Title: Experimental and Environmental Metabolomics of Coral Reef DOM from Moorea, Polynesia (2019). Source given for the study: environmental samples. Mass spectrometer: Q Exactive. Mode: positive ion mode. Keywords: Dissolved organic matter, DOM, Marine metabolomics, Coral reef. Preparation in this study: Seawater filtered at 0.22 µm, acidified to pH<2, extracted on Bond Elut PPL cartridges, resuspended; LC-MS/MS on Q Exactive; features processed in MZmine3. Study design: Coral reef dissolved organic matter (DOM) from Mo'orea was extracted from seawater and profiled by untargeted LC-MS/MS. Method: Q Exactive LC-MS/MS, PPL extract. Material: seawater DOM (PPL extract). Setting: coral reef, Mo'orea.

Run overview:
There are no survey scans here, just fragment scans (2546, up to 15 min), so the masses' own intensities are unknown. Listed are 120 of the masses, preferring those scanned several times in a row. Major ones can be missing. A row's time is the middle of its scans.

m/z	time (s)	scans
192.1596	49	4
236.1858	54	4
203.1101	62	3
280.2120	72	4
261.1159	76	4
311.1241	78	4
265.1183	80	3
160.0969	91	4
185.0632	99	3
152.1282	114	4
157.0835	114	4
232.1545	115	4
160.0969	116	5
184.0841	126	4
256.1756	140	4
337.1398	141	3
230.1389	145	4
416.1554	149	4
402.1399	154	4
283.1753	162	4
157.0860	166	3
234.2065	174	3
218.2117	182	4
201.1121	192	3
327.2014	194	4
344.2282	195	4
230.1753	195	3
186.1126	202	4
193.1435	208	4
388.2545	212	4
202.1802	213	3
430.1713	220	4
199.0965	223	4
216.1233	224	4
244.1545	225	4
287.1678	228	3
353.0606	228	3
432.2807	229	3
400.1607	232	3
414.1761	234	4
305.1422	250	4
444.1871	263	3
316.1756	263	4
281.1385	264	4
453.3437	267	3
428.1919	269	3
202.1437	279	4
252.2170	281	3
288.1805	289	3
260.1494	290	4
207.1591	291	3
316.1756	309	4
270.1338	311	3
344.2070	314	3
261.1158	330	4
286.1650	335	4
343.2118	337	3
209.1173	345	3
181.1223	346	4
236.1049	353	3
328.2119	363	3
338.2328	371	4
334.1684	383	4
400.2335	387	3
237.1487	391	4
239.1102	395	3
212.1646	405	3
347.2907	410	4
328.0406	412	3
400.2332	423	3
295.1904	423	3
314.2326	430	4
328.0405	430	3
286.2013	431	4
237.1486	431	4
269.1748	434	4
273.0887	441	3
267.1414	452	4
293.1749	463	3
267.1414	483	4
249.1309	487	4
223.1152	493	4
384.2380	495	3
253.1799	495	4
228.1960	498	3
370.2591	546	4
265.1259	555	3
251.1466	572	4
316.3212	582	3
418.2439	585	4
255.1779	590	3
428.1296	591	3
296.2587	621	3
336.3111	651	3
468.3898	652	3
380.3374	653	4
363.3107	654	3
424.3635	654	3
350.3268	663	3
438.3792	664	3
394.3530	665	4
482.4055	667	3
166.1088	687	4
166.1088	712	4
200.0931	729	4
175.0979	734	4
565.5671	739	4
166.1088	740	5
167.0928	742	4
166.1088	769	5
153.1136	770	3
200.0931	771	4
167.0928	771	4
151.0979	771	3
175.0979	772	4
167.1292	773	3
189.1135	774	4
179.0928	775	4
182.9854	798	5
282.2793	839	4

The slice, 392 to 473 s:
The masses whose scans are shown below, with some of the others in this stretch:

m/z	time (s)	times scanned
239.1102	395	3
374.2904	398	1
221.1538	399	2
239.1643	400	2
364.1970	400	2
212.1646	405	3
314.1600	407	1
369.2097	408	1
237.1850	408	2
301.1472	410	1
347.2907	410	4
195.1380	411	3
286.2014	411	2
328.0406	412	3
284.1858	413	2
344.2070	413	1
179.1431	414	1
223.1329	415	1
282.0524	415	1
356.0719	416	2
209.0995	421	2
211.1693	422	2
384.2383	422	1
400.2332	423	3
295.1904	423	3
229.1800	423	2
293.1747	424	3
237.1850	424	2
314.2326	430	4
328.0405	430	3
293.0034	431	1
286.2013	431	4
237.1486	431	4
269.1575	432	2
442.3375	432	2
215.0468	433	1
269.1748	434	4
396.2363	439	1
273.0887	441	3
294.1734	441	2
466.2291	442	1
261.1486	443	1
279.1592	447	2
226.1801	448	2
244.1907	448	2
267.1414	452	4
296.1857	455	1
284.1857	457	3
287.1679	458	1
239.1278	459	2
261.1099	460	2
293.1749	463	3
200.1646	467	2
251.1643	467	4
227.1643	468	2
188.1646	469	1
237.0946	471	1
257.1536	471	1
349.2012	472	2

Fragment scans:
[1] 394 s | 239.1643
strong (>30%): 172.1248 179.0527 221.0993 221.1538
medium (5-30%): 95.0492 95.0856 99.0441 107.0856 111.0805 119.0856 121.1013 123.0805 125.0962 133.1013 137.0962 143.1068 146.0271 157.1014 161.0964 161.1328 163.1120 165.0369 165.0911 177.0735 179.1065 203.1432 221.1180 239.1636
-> C14H23O3+; most likely C14H22O3 as [M+H]+. No structure assigned.
Annotated peaks: 95.0492 = C6H7O+ | 95.0856 = C7H11+ | 99.0441 = C5H7O2+ | 107.0856 = C8H11+ | 111.0805 = C7H11O+ | 119.0856 = C9H11+ | 125.0962 = C8H13O+ | 133.1013 = C10H13+ | 137.0962 = C9H13O+ | 143.1068 = C8H15O2+ (C6H8O lost) | 157.1014 = C12H13+ | 161.0964 = C11H13O+ | 161.1328 = C12H17+ (C2H6O3 lost) | 163.1120 = C11H15O+ (C3H8O2 lost) | 165.0911 = C10H13O2+ (C4H10O lost) | 172.1248 = C13H16+• | 179.1065 = C11H15O2+ (C3H8O lost) | 203.1432 = C14H19O+ (2 H2O lost) | 221.1538 = C14H21O2+ (H2O lost) | 239.1636 = C14H23O3+ precursor

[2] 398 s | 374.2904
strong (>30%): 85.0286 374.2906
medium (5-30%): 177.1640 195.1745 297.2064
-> Lipid: CAR 13:0;O (C20H39NO5, [M+H]+).
Annotated peaks: 85.0286 = C4H5O2+ | 177.1640 = C13H21+ | 195.1745 = C13H23O+ | 297.2064 = C17H29O4+ | 374.2906 = C20H40NO5+ precursor

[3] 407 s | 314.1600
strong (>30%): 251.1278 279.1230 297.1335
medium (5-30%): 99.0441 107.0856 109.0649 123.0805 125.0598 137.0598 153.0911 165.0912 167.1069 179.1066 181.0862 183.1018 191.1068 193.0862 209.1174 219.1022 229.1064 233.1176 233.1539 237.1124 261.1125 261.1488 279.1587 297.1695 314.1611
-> C15H24NO6+; most likely C15H20O6 as [M+NH4]+. No structure assigned.
Annotated peaks: 99.0441 = C5H7O2+ | 107.0856 = C8H11+ | 109.0649 = C7H9O+ | 125.0598 = C7H9O2+ | 137.0598 = C8H9O2+ | 153.0911 = C9H13O2+ | 165.0912 = C10H13O2+ | 167.1069 = C10H15O2+ | 179.1066 = C11H15O2+ | 181.0862 = C10H13O3+ | 183.1018 = C10H15O3+ | 191.1068 = C12H15O2+ | 193.0862 = C11H13O3+ | 209.1174 = C12H17O3+ | 219.1022 = C13H15O3+ | 229.1064 = C11H17O5+ (C4H7NO lost) | 233.1176 = C14H17O3+ | 237.1124 = C13H17O4+ (C2H7NO2 lost) | 251.1278 = C14H19O4+ (CH5NO2 lost) | 261.1125 = C15H17O4+ (2 H2O + NH3 lost) | 279.1230 = C15H19O5+ (H2O + NH3 lost) | 297.1335 = C15H21O6+ (NH3 lost) | 314.1611 = C15H24NO6+ precursor

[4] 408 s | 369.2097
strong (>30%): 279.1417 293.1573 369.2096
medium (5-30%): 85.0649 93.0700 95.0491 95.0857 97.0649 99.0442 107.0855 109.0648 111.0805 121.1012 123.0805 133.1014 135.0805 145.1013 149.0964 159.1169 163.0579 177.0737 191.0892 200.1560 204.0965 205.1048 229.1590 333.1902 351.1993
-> Formula only (level 4): ion C20H33O4S+; adduct uncertain.
Annotated peaks: 85.0649 = C5H9O+ | 93.0700 = C7H9+ | 95.0491 = C6H7O+ | 95.0857 = C7H11+ | 97.0649 = C6H9O+ | 99.0442 = C5H7O2+ | 107.0855 = C8H11+ | 109.0648 = C7H9O+ | 111.0805 = C7H11O+ | 133.1014 = C10H13+ | 135.0805 = C9H11O+ | 145.1013 = C11H13+ | 149.0964 = C10H13O+ | 159.1169 = C12H15+ | 163.0579 = C10H11S+ | 177.0737 = C11H13S+ | 191.0892 = C12H15S+ | 205.1048 = C13H17S+ | 229.1590 = C16H21O+ | 279.1417 = C16H23O2S+ (C4H10O2 lost) | 293.1573 = C17H25O2S+ (C3H8O2 lost) | 351.1993 = C20H31O3S+ (H2O lost) | 369.2096 = C20H33O4S+ precursor

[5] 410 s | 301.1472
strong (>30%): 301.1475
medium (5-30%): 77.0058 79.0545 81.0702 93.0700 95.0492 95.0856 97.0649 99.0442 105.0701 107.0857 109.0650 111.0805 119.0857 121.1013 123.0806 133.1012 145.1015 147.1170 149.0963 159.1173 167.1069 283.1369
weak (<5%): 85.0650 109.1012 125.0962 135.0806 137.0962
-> Precursor ion composition C15H25O4S+; no structure assigned.
Annotated peaks: 77.0058 = C2H5OS+ | 79.0545 = C6H7+ | 81.0702 = C6H9+ | 85.0650 = C5H9O+ | 93.0700 = C7H9+ | 95.0492 = C6H7O+ | 95.0856 = C7H11+ | 97.0649 = C6H9O+ | 99.0442 = C5H7O2+ | 105.0701 = C8H9+ | 107.0857 = C8H11+ | 109.0650 = C7H9O+ | 109.1012 = C8H13+ | 111.0805 = C7H11O+ | 119.0857 = C9H11+ | 125.0962 = C8H13O+ | 133.1012 = C10H13+ | 135.0806 = C9H11O+ | 137.0962 = C9H13O+ | 145.1015 = C11H13+ | 147.1170 = C11H15+ | 149.0963 = C10H13O+ | 159.1173 = C12H15+ | 167.1069 = C10H15O2+ | 283.1369 = C15H23O3S+ (H2O lost) | 301.1475 = C15H25O4S+ precursor

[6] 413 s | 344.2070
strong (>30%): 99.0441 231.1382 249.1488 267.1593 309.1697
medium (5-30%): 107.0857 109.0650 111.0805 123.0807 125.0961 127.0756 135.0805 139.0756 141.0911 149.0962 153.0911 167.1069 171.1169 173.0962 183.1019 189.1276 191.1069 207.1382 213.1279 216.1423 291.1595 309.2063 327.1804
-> C17H30NO6+; most likely C17H26O6 as [M+NH4]+. No structure assigned.
Annotated peaks: 99.0441 = C5H7O2+ | 107.0857 = C8H11+ | 109.0650 = C7H9O+ | 111.0805 = C7H11O+ | 125.0961 = C8H13O+ | 127.0756 = C7H11O2+ | 135.0805 = C9H11O+ | 139.0756 = C8H11O2+ | 141.0911 = C8H13O2+ | 149.0962 = C10H13O+ | 153.0911 = C9H13O2+ | 167.1069 = C10H15O2+ | 171.1169 = C13H15+ | 173.0962 = C12H13O+ | 183.1019 = C10H15O3+ | 189.1276 = C13H17O+ | 207.1382 = C13H19O2+ | 213.1279 = C15H17O+ | 231.1382 = C15H19O2+ | 249.1488 = C15H21O3+ | 267.1593 = C15H23O4+ (C2H7NO2 lost) | 291.1595 = C17H23O4+ (2 H2O + NH3 lost) | 309.1697 = C17H25O5+ (H2O + NH3 lost) | 327.1804 = C17H27O6+ (NH3 lost)

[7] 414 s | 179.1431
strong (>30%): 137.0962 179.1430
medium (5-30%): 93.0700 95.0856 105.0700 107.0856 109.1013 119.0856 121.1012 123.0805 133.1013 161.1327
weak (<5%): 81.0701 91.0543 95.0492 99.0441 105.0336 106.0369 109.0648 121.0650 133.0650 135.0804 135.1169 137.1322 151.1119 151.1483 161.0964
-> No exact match. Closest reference: 10-Hydroxydecanoic acid, O=C(O)CCCCCCCCCO ([M+H-2H2O]+ 153.1274), shifted by +26.0157 (+C2H2). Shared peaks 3, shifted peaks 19. Ion formula C12H19O+. Probably C2H2 more (two carbons and a double bond); the site is not known. The link is tentative.
Annotated peaks: 81.0701 = C6H9+ (C6H10O lost) | 91.0543 = C7H7+ (C5H12O lost) | 93.0700 = C7H9+ (C5H10O lost) | 95.0492 = C6H7O+ (C6H12 lost) | 95.0856 = C7H11+ (C5H8O lost) | 105.0700 = C8H9+ (C4H10O lost) | 107.0856 = C8H11+ (C4H8O lost) | 109.0648 = C7H9O+ (C5H10 lost) | 109.1013 = C8H13+ (C4H6O lost) | 119.0856 = C9H11+ (C3H8O lost) | 121.0650 = C8H9O+ (C4H10 lost) | 133.1013 = C10H13+ (C2H6O lost) | 135.0804 = C9H11O+ (C3H8 lost) | 135.1169 = C10H15+ (C2H4O lost) | 137.0962 = C9H13O+ (C3H6 lost) | 137.1322 = C10H17+ (C2H2O lost) | 151.1119 = C10H15O+ (C2H4 lost) | 161.1327 = C12H17+ (H2O lost) | 179.1430 = C12H19O+ precursor

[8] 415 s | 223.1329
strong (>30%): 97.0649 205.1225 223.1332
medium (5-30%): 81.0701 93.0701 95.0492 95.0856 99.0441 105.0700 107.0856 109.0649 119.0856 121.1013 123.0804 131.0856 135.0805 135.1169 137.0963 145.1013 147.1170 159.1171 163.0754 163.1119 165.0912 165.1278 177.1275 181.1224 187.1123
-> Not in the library, but it fragments like 1,2-Dihydro-alpha-santonin (CC1=C2C3OC(=O)C(C)C3CCC2(C)CCC1=O) offset by -26.0157 = -C2H2. (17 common, 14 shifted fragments) So [M+H]+ of C13H18O3. Treat the relationship as a lead only.
Annotated peaks: 81.0701 = C6H9+ | 93.0701 = C7H9+ | 95.0492 = C6H7O+ | 95.0856 = C7H11+ | 97.0649 = C6H9O+ | 99.0441 = C5H7O2+ | 105.0700 = C8H9+ | 107.0856 = C8H11+ | 109.0649 = C7H9O+ | 119.0856 = C9H11+ | 131.0856 = C10H11+ (C3H8O3 lost) | 135.0805 = C9H11O+ (C4H8O2 lost) | 135.1169 = C10H15+ (C3H4O3 lost) | 137.0963 = C9H13O+ (C4H6O2 lost) | 145.1013 = C11H13+ (C2H6O3 lost) | 147.1170 = C11H15+ (C2H4O3 lost) | 159.1171 = C12H15+ (CH2O2 + H2O lost) | 163.1119 = C11H15O+ (C2H4O2 lost) | 165.0912 = C10H13O2+ (C3H6O lost) | 165.1278 = C11H17O+ (C2H2O2 lost) | 177.1275 = C12H17O+ (CH2O2 lost) | 181.1224 = C11H17O2+ (C2H2O lost) | 205.1225 = C13H17O2+ (H2O lost) | 223.1332 = C13H19O3+ precursor

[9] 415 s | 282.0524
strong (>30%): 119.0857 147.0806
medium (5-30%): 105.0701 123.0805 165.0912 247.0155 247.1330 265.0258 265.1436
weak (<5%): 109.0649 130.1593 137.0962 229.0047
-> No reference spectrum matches. Candidate ion formulas, none certain: C12H13NO5P+ 0.81. If right, neutral C12H12NO5P, [M+H]+. If C12H13NO5P+: fragments: 265.0258 C12H10O5P+, 247.0155 C12H8O4P+, 165.0912 C10H13O2+, 147.0806 C10H11O+, 137.0962 C9H13O+, 119.0857 C9H11+, 109.0649 C7H9O+, 105.0701 C8H9+. Neutral losses: H2O + NH3 to 247.0155.

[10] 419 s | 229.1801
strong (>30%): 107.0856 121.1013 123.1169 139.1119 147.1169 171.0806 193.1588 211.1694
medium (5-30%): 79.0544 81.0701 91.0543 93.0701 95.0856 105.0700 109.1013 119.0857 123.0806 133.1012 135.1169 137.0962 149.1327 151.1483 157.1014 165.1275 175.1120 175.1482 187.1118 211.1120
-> C13H25O3+; most likely C13H24O3 as [M+H]+. No structure assigned.
Annotated peaks: 79.0544 = C6H7+ | 81.0701 = C6H9+ | 91.0543 = C7H7+ | 93.0701 = C7H9+ | 95.0856 = C7H11+ | 105.0700 = C8H9+ | 107.0856 = C8H11+ | 109.1013 = C8H13+ | 119.0857 = C9H11+ | 123.1169 = C9H15+ | 133.1012 = C10H13+ | 135.1169 = C10H15+ | 139.1119 = C9H15O+ (C4H10O2 lost) | 147.1169 = C11H15+ | 149.1327 = C11H17+ | 151.1483 = C11H19+ (C2H6O3 lost) | 165.1275 = C11H17O+ | 175.1482 = C13H19+ (3 H2O lost) | 193.1588 = C13H21O+ (2 H2O lost) | 211.1694 = C13H23O2+ (H2O lost)

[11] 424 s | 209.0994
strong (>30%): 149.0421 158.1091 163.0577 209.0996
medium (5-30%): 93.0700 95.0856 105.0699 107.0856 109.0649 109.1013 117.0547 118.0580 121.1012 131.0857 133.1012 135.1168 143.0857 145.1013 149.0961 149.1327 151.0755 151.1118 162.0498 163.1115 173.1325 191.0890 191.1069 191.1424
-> C12H17OS+; most likely C12H16OS as [M+H]+. No structure assigned.
Annotated peaks: 93.0700 = C7H9+ | 95.0856 = C7H11+ | 105.0699 = C8H9+ | 107.0856 = C8H11+ | 109.0649 = C7H9O+ | 109.1013 = C8H13+ (C4H4OS lost) | 131.0857 = C10H11+ (C2H6OS lost) | 133.1012 = C10H13+ (C2H4OS lost) | 135.1168 = C10H15+ (C2H2OS lost) | 143.0857 = C11H11+ | 145.1013 = C11H13+ (CH4OS lost) | 149.0421 = C9H9S+ (C3H8O lost) | 149.0961 = C10H13O+ (C2H4S lost) | 149.1327 = C11H17+ (COS lost) | 151.1118 = C10H15O+ (C2H2S lost) | 158.1091 = C12H14+• | 162.0498 = C10H10S+• | 163.0577 = C10H11S+ (C2H6O lost) | 163.1115 = C11H15O+ (CH2S lost) | 191.0890 = C12H15S+ (H2O lost) | 209.0996 = C12H17OS+ precursor

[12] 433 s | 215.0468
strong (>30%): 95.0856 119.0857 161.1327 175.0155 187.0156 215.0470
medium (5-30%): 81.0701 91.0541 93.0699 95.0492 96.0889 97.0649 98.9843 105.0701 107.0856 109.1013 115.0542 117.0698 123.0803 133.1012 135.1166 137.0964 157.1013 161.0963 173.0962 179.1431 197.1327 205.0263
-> C9H12O4P+; most likely C9H11O4P as [M+H]+. No structure assigned.
Annotated peaks: 81.0701 = C6H9+ | 91.0541 = C7H7+ | 93.0699 = C7H9+ | 95.0492 = C6H7O+ | 95.0856 = C7H11+ | 97.0649 = C6H9O+ | 98.9843 = H4O4P+ | 105.0701 = C8H9+ | 107.0856 = C8H11+ | 115.0542 = C9H7+ | 117.0698 = C9H9+ (H3PO4 lost) | 119.0857 = C9H11+ (HO4P lost) | 175.0155 = C6H8O4P+ (C3H4 lost) | 187.0156 = C7H8O4P+ (C2H4 lost) | 215.0470 = C9H12O4P+ precursor

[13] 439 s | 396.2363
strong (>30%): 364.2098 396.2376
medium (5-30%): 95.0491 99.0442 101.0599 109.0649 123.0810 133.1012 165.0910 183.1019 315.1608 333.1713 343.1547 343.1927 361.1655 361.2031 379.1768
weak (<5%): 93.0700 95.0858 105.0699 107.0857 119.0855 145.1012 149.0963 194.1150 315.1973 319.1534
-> Tentative composition C19H35NNaO6+. A better scan would help confirm this.
Annotated peaks: 93.0700 = C7H9+ | 95.0491 = C6H7O+ | 95.0858 = C7H11+ | 99.0442 = C5H7O2+ | 101.0599 = C5H9O2+ | 105.0699 = C8H9+ | 107.0857 = C8H11+ | 109.0649 = C7H9O+ | 119.0855 = C9H11+ | 133.1012 = C10H13+ | 145.1012 = C11H13+ | 149.0963 = C10H13O+ | 165.0910 = C10H13O2+ | 183.1019 = C10H15O3+ | 194.1150 = C9H17NNaO2+ | 364.2098 = C18H31NNaO5+ (CH4O lost) | 396.2376 = C19H35NNaO6+ precursor

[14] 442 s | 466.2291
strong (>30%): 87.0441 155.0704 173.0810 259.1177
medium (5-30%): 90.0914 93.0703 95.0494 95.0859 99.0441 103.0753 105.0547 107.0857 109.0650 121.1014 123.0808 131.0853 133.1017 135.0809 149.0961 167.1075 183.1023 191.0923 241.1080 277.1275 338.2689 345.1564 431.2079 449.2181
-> The ion is C20H36NO11+.
Annotated peaks: 87.0441 = C4H7O2+ | 93.0703 = C7H9+ | 95.0494 = C6H7O+ | 95.0859 = C7H11+ | 99.0441 = C5H7O2+ | 103.0753 = C5H11O2+ | 105.0547 = C4H9O3+ | 107.0857 = C8H11+ | 109.0650 = C7H9O+ | 131.0853 = C10H11+ | 133.1017 = C10H13+ | 135.0809 = C9H11O+ | 149.0961 = C10H13O+ | 155.0704 = C8H11O3+ | 167.1075 = C10H15O2+ | 173.0810 = C8H13O4+ | 183.1023 = C10H15O3+ | 191.0923 = C8H15O5+ | 241.1080 = C12H17O5+ | 259.1177 = C12H19O6+ | 277.1275 = C12H21O7+

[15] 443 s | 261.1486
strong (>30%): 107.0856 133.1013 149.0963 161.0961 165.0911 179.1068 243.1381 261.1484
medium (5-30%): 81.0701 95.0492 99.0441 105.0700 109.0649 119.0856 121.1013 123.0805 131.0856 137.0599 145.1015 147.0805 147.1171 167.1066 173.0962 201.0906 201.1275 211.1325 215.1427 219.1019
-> The ion is C16H21O3+.
Annotated peaks: 81.0701 = C6H9+ | 95.0492 = C6H7O+ | 99.0441 = C5H7O2+ | 105.0700 = C8H9+ | 107.0856 = C8H11+ | 109.0649 = C7H9O+ | 119.0856 = C9H11+ | 131.0856 = C10H11+ | 133.1013 = C10H13+ | 137.0599 = C8H9O2+ | 145.1015 = C11H13+ | 147.0805 = C10H11O+ | 147.1171 = C11H15+ | 149.0963 = C10H13O+ | 161.0961 = C11H13O+ | 165.0911 = C10H13O2+ (C6H8O lost) | 167.1066 = C10H15O2+ (C6H6O lost) | 173.0962 = C12H13O+ (C4H8O2 lost) | 179.1068 = C11H15O2+ (C5H6O lost) | 201.0906 = C13H13O2+ (C3H8O lost) | 201.1275 = C14H17O+ (C2H4O2 lost) | 211.1325 = C12H19O3+ (C4H2 lost) | 215.1427 = C15H19O+ (CH2O2 lost) | 219.1019 = C13H15O3+ (C3H6 lost) | 243.1381 = C16H19O2+ (H2O lost) | 261.1484 = C16H21O3+ precursor

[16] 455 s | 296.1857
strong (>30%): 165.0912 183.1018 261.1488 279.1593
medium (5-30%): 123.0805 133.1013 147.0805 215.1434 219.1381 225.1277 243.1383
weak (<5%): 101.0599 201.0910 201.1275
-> C16H26NO4+; most likely C16H22O4 as [M+NH4]+. No structure assigned.
Annotated peaks: 101.0599 = C5H9O2+ | 133.1013 = C10H13+ | 147.0805 = C10H11O+ | 165.0912 = C10H13O2+ | 183.1018 = C10H15O3+ | 201.0910 = C13H13O2+ | 201.1275 = C14H17O+ | 215.1434 = C15H19O+ | 219.1381 = C14H19O2+ (C2H7NO2 lost) | 225.1277 = C16H17O+ | 243.1383 = C16H19O2+ (2 H2O + NH3 lost) | 261.1488 = C16H21O3+ (H2O + NH3 lost) | 279.1593 = C16H23O4+ (NH3 lost)

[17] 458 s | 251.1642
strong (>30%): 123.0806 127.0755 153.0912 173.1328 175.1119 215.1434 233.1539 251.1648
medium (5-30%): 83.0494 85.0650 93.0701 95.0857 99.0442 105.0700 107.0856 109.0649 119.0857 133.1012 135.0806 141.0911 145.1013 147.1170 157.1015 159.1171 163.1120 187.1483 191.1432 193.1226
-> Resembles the [M+H]+ spectrum of 7-methylidene-10-oxo-4-propan-2-ylundec-5-enoic acid (C=C(C=CC(CCC(=O)O)C(C)C)CCC(C)=O, m/z 253.1798); the precursor differs by -H2. 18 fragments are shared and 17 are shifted. Likely C15H22O3, observed as [M+H]+. The formula is firmer than the structure.
Annotated peaks: 83.0494 = C5H7O+ | 85.0650 = C5H9O+ | 93.0701 = C7H9+ | 95.0857 = C7H11+ | 99.0442 = C5H7O2+ | 105.0700 = C8H9+ | 107.0856 = C8H11+ | 109.0649 = C7H9O+ | 119.0857 = C9H11+ | 127.0755 = C7H11O2+ | 133.1012 = C10H13+ | 135.0806 = C9H11O+ | 141.0911 = C8H13O2+ | 145.1013 = C11H13+ | 147.1170 = C11H15+ | 153.0912 = C9H13O2+ (C6H10O lost) | 157.1015 = C12H13+ | 159.1171 = C12H15+ (C3H8O3 lost) | 173.1328 = C13H17+ (C2H6O3 lost) | 175.1119 = C12H15O+ (C3H8O2 lost) | 187.1483 = C14H19+ (CH2O2 + H2O lost) | 191.1432 = C13H19O+ (C2H4O2 lost) | 193.1226 = C12H17O2+ (C3H6O lost) | 215.1434 = C15H19O+ (2 H2O lost) | 233.1539 = C15H21O2+ (H2O lost) | 251.1648 = C15H23O3+ precursor

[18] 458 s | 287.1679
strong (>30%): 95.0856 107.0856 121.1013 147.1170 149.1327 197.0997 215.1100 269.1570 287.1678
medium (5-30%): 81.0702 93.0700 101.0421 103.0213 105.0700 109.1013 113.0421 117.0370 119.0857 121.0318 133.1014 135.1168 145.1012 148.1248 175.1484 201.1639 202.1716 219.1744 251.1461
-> Level 4: C15H27O3S+.
Annotated peaks: 81.0702 = C6H9+ | 93.0700 = C7H9+ | 95.0856 = C7H11+ | 101.0421 = C5H9S+ | 103.0213 = C4H7OS+ | 105.0700 = C8H9+ | 107.0856 = C8H11+ | 109.1013 = C8H13+ | 113.0421 = C6H9S+ | 117.0370 = C5H9OS+ | 119.0857 = C9H11+ | 121.0318 = C4H9O2S+ | 133.1014 = C10H13+ | 135.1168 = C10H15+ | 145.1012 = C11H13+ | 147.1170 = C11H15+ | 148.1248 = C11H16+• | 149.1327 = C11H17+ | 175.1484 = C13H19+ | 197.0997 = C11H17OS+ (C4H10O2 lost) | 201.1639 = C15H21+ | 202.1716 = C15H22+• | 215.1100 = C11H19O2S+ (C4H8O lost) | 219.1744 = C15H23O+ | 251.1461 = C15H23OS+ (2 H2O lost) | 269.1570 = C15H25O2S+ (H2O lost) | 287.1678 = C15H27O3S+ precursor

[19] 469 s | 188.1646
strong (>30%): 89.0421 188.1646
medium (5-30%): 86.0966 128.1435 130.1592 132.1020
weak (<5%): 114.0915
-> The ion is C10H22NO2+.

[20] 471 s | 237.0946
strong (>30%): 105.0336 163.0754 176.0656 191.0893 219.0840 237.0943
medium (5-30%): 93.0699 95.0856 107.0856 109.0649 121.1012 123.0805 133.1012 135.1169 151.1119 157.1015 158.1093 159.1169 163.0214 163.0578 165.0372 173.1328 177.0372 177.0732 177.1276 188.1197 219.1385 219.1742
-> The ion is C13H17O2S+.
Annotated peaks: 93.0699 = C7H9+ | 95.0856 = C7H11+ | 105.0336 = C7H5O+ | 107.0856 = C8H11+ | 109.0649 = C7H9O+ | 133.1012 = C10H13+ | 135.1169 = C10H15+ | 151.1119 = C10H15O+ (C3H2OS lost) | 157.1015 = C12H13+ (CH4O2S lost) | 158.1093 = C12H14+• | 159.1169 = C12H15+ (CH2O2S lost) | 163.0214 = C9H7OS+ (C4H10O lost) | 163.0578 = C10H11S+ (C3H6O2 lost) | 163.0754 = C10H11O2+ (C3H6S lost) | 165.0372 = C9H9OS+ (C4H8O lost) | 173.1328 = C13H17+ (O2S lost) | 176.0656 = C11H12S+• | 177.0372 = C10H9OS+ (C3H8O lost) | 177.0732 = C11H13S+ (C2H4O2 lost) | 177.1276 = C12H17O+ (COS lost) | 188.1197 = C13H16O+• | 191.0893 = C12H15S+ (CH2O2 lost) | 219.0840 = C13H15OS+ (H2O lost) | 237.0943 = C13H17O2S+ precursor

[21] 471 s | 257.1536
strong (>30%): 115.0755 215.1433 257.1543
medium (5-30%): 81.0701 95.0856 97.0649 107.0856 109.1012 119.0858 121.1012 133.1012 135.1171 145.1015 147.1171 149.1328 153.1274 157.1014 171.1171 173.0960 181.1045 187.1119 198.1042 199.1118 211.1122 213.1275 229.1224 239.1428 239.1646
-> The ion is C17H21O2+.
Annotated peaks: 81.0701 = C6H9+ | 95.0856 = C7H11+ | 97.0649 = C6H9O+ | 107.0856 = C8H11+ | 109.1012 = C8H13+ | 115.0755 = C6H11O2+ | 119.0858 = C9H11+ | 133.1012 = C10H13+ | 135.1171 = C10H15+ | 145.1015 = C11H13+ | 147.1171 = C11H15+ | 149.1328 = C11H17+ | 153.1274 = C10H17O+ | 157.1014 = C12H13+ | 171.1171 = C13H15+ (C4H6O2 lost) | 173.0960 = C12H13O+ (C5H8O lost) | 187.1119 = C13H15O+ (C4H6O lost) | 198.1042 = C14H14O+• | 199.1118 = C14H15O+ (C3H6O lost) | 211.1122 = C15H15O+ (C2H6O lost) | 213.1275 = C15H17O+ (C2H4O lost) | 215.1433 = C15H19O+ (C2H2O lost) | 229.1224 = C15H17O2+ (C2H4 lost) | 239.1428 = C17H19O+ (H2O lost) | 257.1543 = C17H21O2+ precursor

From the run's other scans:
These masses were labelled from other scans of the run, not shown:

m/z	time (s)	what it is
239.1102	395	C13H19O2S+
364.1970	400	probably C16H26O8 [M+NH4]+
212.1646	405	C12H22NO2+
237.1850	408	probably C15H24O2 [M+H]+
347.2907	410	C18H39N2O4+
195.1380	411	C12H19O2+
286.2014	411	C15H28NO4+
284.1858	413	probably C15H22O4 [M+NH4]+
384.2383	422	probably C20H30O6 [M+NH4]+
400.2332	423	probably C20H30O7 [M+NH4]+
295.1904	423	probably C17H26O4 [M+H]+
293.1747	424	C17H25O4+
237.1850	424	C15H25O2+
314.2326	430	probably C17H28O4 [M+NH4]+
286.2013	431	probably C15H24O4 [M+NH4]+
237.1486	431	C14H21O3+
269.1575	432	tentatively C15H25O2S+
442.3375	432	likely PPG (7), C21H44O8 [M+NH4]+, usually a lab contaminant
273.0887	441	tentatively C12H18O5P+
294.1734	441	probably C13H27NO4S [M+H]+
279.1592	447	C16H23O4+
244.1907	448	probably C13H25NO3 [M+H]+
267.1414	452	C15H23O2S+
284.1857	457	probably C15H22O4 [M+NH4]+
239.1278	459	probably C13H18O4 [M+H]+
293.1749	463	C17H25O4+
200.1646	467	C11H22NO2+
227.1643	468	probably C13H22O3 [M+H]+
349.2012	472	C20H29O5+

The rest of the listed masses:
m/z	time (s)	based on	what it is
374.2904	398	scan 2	CAR 13:0;O, C20H39NO5 [M+H]+
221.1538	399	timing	probably [M+H-H2O]+ of the molecule that gives 239.1643 (C14H22O3)
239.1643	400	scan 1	probably C14H22O3 [M+H]+
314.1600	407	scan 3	probably C15H20O6 [M+NH4]+
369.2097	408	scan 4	C20H33O4S+
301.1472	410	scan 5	C15H25O4S+
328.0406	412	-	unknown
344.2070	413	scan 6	probably C17H26O6 [M+NH4]+
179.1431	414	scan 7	C12H19O+
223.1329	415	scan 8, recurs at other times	probably C13H18O3 [M+H]+ (perhaps background, or a peak's tail)
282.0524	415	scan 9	unknown
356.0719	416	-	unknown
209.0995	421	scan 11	probably C12H16OS [M+H]+
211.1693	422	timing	probably [M+H-H2O]+ of the molecule that gives 229.1800 (C13H24O3)
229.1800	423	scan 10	probably C13H24O3 [M+H]+
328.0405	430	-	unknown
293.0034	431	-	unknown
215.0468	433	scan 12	probably C9H11O4P [M+H]+
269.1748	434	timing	probably [M+H]+ of the molecule that gives 286.2013 (C15H24O4)
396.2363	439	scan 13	tentatively C19H35NNaO6+
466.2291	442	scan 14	C20H36NO11+
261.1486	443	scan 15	C16H21O3+
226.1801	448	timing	probably [M+H-H2O]+ of the molecule that gives 244.1907 (C13H25NO3)
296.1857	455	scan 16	probably C16H22O4 [M+NH4]+
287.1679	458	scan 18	C15H27O3S+
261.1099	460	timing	probably [M+Na]+ of the molecule that gives 239.1278 (C13H18O4)
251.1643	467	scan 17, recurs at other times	probably C15H22O3 [M+H]+ (perhaps background, or a peak's tail)
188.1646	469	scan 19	probably C10H22NO2+
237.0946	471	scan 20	C13H17O2S+
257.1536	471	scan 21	C17H21O2+

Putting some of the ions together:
- At 400 s, 2 masses probably come from one molecule, C14H22O3: 239.1643 [M+H]+ and 221.1538 [M+H-H2O]+.
- At 423 s, 2 masses probably come from one molecule, C13H24O3: 229.1800 [M+H]+ and 211.1693 [M+H-H2O]+.
- At 431 s, 2 masses probably come from one molecule, C15H24O4: 286.2013 [M+NH4]+ and 269.1748 [M+H]+.
- At 448 s, 2 masses probably come from one molecule, C13H25NO3: 244.1907 [M+H]+ and 226.1801 [M+H-H2O]+.
- At 459 s, 2 masses probably come from one molecule, C13H18O4: 239.1278 [M+H]+ and 261.1099 [M+Na]+.